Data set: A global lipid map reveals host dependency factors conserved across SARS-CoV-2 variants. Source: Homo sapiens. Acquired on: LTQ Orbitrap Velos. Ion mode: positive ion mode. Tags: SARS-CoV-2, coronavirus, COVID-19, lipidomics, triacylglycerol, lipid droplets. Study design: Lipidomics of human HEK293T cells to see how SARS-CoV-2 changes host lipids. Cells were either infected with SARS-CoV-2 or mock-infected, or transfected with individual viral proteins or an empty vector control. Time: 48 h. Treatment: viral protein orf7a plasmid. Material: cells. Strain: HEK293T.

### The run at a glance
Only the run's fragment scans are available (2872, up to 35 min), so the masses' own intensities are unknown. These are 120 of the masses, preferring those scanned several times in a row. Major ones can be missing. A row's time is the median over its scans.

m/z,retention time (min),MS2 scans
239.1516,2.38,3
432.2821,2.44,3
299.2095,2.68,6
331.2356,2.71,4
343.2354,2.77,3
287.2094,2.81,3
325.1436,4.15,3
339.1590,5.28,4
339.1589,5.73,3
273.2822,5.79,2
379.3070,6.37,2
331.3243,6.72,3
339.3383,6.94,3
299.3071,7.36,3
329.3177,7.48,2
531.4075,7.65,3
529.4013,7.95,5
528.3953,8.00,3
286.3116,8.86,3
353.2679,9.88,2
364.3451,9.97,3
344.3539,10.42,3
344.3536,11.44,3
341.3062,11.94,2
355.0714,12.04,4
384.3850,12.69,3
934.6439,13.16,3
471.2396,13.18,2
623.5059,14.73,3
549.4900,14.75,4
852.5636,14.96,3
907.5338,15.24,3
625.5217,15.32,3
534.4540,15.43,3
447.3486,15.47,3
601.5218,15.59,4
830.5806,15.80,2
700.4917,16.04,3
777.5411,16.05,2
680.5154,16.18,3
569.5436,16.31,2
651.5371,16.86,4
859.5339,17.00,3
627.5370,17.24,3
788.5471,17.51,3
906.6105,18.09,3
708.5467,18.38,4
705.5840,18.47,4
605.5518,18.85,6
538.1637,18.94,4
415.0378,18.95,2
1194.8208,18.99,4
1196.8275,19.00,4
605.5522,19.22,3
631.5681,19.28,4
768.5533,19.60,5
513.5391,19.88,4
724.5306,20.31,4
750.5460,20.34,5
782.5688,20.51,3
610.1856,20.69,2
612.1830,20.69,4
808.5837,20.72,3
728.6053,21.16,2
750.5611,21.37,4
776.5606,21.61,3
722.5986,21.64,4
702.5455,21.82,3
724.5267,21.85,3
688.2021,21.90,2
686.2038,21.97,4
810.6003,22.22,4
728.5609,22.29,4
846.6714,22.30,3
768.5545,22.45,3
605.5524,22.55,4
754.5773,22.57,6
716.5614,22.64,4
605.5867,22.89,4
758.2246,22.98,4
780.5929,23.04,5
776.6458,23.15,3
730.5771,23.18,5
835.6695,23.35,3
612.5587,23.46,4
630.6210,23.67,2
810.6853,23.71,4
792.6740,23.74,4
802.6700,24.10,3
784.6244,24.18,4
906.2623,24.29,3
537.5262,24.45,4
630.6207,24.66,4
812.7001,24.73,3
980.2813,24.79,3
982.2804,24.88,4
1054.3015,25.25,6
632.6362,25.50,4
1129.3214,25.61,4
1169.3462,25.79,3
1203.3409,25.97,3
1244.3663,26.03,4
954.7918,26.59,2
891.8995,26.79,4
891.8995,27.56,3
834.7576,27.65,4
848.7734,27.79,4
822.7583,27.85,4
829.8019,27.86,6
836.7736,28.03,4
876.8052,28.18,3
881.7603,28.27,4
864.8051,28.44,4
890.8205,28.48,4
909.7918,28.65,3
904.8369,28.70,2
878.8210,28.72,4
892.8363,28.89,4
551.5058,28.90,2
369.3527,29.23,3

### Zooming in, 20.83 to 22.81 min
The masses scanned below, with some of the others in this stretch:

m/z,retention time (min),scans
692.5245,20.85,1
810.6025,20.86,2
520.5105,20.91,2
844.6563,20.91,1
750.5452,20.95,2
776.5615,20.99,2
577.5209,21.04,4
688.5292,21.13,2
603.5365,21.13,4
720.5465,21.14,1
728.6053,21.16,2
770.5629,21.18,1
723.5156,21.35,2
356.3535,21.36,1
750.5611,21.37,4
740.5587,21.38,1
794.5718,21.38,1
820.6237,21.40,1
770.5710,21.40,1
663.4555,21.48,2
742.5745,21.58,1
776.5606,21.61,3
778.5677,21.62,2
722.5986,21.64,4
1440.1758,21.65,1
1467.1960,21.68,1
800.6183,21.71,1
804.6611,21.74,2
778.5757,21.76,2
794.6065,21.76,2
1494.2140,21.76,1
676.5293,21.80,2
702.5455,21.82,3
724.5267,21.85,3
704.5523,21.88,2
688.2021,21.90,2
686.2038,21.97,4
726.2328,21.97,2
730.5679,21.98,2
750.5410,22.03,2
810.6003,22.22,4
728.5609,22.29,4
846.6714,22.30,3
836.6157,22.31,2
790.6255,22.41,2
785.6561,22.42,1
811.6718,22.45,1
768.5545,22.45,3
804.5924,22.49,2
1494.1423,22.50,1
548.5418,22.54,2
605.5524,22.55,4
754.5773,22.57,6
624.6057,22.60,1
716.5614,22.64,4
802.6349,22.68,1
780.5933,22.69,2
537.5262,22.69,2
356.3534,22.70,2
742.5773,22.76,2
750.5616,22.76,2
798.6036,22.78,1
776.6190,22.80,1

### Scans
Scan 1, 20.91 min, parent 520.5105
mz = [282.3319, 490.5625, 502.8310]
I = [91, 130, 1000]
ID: Composition C34H66NO2+; not identified further. A better scan would help confirm this. Some main peaks are unassigned, so the spectrum may be mixed.

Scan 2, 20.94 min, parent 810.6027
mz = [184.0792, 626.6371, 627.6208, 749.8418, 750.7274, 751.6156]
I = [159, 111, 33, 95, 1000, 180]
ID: Tentative composition C46H85NO8P+. Some main peaks are unassigned, so the spectrum may be mixed.

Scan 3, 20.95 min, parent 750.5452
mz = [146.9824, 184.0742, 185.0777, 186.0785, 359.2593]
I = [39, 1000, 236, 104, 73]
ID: Tentative composition C43H77NO7P+. Likely class: Glycerophospholipids.
Annotated peaks:
  184.0742 C5H15NO4P+
  359.2593 C23H35O3+

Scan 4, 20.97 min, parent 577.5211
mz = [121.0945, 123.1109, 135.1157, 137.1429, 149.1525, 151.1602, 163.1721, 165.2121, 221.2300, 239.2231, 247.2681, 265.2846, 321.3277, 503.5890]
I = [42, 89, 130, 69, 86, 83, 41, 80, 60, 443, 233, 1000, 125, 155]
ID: Tentative composition C37H69O4+. Some main peaks are unassigned, so the spectrum may be mixed.

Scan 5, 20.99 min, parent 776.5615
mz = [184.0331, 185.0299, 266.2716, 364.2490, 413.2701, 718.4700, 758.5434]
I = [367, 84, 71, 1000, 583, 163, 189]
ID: Tentative composition C45H79NO7P+.
Annotated peaks:
  364.2490 C21H34NO4+
  413.2701 C26H37O4+

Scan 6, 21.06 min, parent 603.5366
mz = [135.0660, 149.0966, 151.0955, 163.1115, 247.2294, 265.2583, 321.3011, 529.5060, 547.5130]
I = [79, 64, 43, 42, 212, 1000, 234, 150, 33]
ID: Composition C39H71O4+; not identified further. A better scan would help confirm this. Some main peaks are unassigned, so the spectrum may be mixed.

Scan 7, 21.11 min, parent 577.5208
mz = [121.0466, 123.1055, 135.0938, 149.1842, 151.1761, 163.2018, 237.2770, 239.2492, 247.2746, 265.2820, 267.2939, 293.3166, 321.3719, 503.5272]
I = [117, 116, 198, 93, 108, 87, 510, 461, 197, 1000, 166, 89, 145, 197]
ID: Tentative composition C37H69O4+. A better scan would help confirm this. Some main peaks are unassigned, so the spectrum may be mixed.

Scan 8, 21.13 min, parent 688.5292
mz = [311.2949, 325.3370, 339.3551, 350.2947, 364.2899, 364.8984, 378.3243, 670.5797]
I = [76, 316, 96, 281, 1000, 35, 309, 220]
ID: Composition C38H75NO7P+; not identified further. Likely class: Glycerophospholipids. A better scan would help confirm this.
Annotated peaks:
  311.2949 C20H39O2+

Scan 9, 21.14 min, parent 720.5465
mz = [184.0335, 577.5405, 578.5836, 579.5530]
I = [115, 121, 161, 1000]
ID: Tentative composition C39H77NO8P+. What was isolated is the M+2 isotope of that ion.

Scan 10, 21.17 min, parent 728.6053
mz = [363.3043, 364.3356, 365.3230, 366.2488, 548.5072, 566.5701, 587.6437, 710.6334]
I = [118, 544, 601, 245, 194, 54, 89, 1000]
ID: Tentative composition C42H82NO8+. A better scan would help confirm this.
Annotated peaks:
  365.3230 C27H41+
  366.2488 C17H36NO7+
  548.5072 C35H66NO3+
  566.5701 C40H72N+

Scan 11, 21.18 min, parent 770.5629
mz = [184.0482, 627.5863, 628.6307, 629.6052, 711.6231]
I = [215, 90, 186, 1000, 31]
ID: Tentative composition C43H79NO8P+. What was isolated is the M+2 isotope of that ion.

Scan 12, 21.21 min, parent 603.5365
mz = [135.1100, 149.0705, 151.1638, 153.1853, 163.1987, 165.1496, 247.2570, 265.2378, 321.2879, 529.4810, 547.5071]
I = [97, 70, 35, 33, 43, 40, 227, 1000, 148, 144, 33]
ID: Tentative composition C39H71O4+. A better scan would help confirm this. Some main peaks are unassigned, so the spectrum may be mixed.

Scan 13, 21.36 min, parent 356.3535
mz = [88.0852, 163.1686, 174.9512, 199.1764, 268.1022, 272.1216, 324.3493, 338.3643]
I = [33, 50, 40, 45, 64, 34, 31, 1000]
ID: Composition C22H46NO2+; not identified further. Some main peaks are unassigned, so the spectrum may be mixed.

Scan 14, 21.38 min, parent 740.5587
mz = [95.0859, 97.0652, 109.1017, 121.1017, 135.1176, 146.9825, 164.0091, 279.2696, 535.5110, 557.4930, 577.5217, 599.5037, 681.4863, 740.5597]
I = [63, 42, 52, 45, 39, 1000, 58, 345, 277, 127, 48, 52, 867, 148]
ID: Ion C40H80NNaO7P+, likely [M+Na]+ of C40H80NO7P; structure open. Likely class: Glycerophospholipids.
Annotated peaks:
  95.0859 C7H11+
  97.0652 C6H9O+
  109.1017 C8H13+
  121.1017 C9H13+
  146.9825 C2H5NaO4P+
  164.0091 C2H8NNaO4P+
  279.2696 C19H35O+
  535.5110 C35H67O3+
  577.5217 C37H69O4+
  681.4863 C37H71NaO7P+
  740.5597 precursor

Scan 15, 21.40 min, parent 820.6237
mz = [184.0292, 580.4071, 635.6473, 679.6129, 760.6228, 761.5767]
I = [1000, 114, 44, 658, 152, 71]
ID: Tentative composition C48H87NO7P+.
Annotated peaks:
  184.0292 C8H9O3P+•

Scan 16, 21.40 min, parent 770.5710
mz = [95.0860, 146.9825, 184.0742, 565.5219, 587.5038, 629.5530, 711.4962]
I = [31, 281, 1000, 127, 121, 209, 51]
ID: Tentative composition C43H81NO8P+. Likely class: Glycerophospholipids. A better scan would help confirm this.
Annotated peaks:
  184.0742 C5H15NO4P+
  565.5219 C36H69O4+
  587.5038 C38H67O4+
  629.5530 C41H73O4+
  711.4962 C40H72O8P+

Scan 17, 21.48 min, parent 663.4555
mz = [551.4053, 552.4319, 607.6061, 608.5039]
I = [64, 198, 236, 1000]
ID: Composition C42H64O4P+; not identified further. A better scan would help confirm this. Some main peaks are unassigned, so the spectrum may be mixed.

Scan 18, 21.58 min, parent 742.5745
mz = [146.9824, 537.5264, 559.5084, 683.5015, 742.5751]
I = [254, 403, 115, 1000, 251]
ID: Ion C40H82NNaO7P+, likely [M+Na]+ of C40H82NO7P; structure open. Likely class: Glycerophospholipids.
Annotated peaks:
  146.9824 C2H5NaO4P+
  537.5264 C35H69O3+
  559.5084 C35H68NaO3+
  683.5015 C37H73NaO7P+
  742.5751 precursor

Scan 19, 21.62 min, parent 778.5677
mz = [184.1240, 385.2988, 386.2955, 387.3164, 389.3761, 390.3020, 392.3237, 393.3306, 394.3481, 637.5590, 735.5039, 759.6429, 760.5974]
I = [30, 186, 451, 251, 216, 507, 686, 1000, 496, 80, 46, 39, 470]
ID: Tentative composition C45H79NO7P+. What was isolated is the M+2 isotope of that ion.

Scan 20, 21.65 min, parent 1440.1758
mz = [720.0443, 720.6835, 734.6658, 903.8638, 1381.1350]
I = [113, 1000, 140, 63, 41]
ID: Tentative composition C80H165N2O14P2+. This ion alone may not settle the call. Some main peaks are unassigned, so the spectrum may be mixed.

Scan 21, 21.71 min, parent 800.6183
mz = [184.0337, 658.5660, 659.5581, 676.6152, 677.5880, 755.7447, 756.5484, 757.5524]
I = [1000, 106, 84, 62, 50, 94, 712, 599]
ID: Tentative composition C45H87NO8P+.

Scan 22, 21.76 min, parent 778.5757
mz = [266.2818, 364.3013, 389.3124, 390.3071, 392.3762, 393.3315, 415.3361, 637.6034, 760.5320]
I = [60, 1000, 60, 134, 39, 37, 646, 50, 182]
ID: Composition C45H81NO7P+; not identified further. Likely class: Glycerophospholipids. A better scan would help confirm this.
Annotated peaks:
  364.3013 C26H38N+
  415.3361 C24H48O3P+

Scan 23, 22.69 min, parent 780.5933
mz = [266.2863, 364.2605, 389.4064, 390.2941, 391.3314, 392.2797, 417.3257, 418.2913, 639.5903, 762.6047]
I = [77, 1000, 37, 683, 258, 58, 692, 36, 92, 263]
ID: Tentative composition C45H83NO7P+. A better scan would help confirm this.

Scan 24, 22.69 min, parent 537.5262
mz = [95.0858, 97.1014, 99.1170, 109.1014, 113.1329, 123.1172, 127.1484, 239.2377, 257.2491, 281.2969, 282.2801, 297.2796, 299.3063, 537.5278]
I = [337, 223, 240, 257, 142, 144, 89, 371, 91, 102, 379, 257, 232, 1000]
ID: Fragments with one fitting formula: 127.1484 C9H19+, 123.1172 C9H15+, 113.1329 C8H17+, 109.1014 C8H13+, 99.1170 C7H15+, 97.1014 C7H13+, 95.0858 C7H11+. No formula scored well. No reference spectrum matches.

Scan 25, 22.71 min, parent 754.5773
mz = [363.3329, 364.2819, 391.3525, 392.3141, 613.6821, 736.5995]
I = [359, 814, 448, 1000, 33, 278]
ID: Tentative composition C43H81NO7P+. A better scan would help confirm this.

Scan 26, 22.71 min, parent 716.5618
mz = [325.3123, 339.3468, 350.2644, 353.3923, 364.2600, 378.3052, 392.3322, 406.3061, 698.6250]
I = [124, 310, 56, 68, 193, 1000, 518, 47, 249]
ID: Ion C40H79NO7P+, likely [M+H]+ of C40H78NO7P; structure open. Likely class: Glycerophospholipids. A better scan would help confirm this.
Annotated peaks:
  325.3123 C21H41O2+
  392.3322 C28H42N+

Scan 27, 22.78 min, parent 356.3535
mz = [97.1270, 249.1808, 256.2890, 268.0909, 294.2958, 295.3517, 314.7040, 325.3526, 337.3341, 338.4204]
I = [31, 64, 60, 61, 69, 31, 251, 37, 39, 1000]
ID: Tentative composition C22H46NO2+. Some main peaks are unassigned, so the spectrum may be mixed.

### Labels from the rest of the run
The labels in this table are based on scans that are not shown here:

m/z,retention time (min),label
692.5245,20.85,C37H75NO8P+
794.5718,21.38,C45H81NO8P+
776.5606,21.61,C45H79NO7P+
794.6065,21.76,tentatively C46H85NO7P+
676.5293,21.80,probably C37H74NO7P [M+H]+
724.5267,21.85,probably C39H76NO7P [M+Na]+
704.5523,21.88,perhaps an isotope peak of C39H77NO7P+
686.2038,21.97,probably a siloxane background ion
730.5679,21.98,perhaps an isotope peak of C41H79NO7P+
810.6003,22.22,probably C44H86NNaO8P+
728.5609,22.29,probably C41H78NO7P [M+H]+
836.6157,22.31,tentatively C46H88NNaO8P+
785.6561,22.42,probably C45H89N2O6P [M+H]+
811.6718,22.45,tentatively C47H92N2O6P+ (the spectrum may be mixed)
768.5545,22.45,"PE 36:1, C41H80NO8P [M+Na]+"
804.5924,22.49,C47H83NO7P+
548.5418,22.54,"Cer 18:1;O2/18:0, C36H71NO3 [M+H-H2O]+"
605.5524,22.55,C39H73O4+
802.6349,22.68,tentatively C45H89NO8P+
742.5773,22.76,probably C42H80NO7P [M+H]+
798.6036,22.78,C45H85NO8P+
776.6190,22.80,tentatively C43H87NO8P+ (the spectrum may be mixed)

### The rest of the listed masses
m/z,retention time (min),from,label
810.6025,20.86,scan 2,tentatively C46H85NO8P+ (the spectrum may be mixed)
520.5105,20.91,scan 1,probably C34H66NO2+ (the spectrum may be mixed)
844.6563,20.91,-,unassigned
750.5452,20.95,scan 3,tentatively C43H77NO7P+
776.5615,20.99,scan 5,tentatively C45H79NO7P+
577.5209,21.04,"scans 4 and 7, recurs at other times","tentatively C37H69O4+ (the spectrum may be mixed) (perhaps background, or a peak's tail)"
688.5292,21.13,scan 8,probably C38H75NO7P+
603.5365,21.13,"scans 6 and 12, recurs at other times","probably C39H71O4+ (the spectrum may be mixed) (perhaps background, or a peak's tail)"
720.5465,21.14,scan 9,perhaps an isotope peak of C39H77NO8P+
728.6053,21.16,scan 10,tentatively C42H82NO8+
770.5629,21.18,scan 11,perhaps an isotope peak of C43H79NO8P+
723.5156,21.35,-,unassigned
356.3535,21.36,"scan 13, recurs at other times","probably C22H46NO2+ (the spectrum may be mixed) (perhaps background, or a peak's tail)"
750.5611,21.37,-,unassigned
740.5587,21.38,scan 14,probably C40H80NO7P [M+Na]+
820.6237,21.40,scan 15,tentatively C48H87NO7P+
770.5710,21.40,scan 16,tentatively C43H81NO8P+
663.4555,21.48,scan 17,probably C42H64O4P+ (the spectrum may be mixed)
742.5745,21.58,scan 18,probably C40H82NO7P [M+Na]+
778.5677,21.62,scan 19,perhaps an isotope peak of C45H79NO7P+
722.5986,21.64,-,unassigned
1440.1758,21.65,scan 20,tentatively C80H165N2O14P2+ (the spectrum may be mixed)
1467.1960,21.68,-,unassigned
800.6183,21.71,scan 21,tentatively C45H87NO8P+
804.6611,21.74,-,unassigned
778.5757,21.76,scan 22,probably C45H81NO7P+
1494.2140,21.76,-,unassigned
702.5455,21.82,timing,probably [M+H]+ of the molecule that gives 724.5267 (C39H76NO7P)
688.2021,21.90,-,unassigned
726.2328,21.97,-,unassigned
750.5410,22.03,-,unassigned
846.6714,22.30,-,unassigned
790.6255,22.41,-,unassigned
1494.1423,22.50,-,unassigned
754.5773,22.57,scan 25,tentatively C43H81NO7P+
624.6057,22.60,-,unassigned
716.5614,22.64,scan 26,probably C40H78NO7P [M+H]+
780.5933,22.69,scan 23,tentatively C45H83NO7P+
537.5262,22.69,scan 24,unassigned
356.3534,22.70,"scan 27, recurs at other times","tentatively C22H46NO2+ (the spectrum may be mixed) (perhaps background, or a peak's tail)"
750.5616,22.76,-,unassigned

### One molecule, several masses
- At 21.85 min, 2 masses probably come from one molecule, C39H76NO7P: 724.5267 [M+Na]+ and 702.5455 [M+H]+.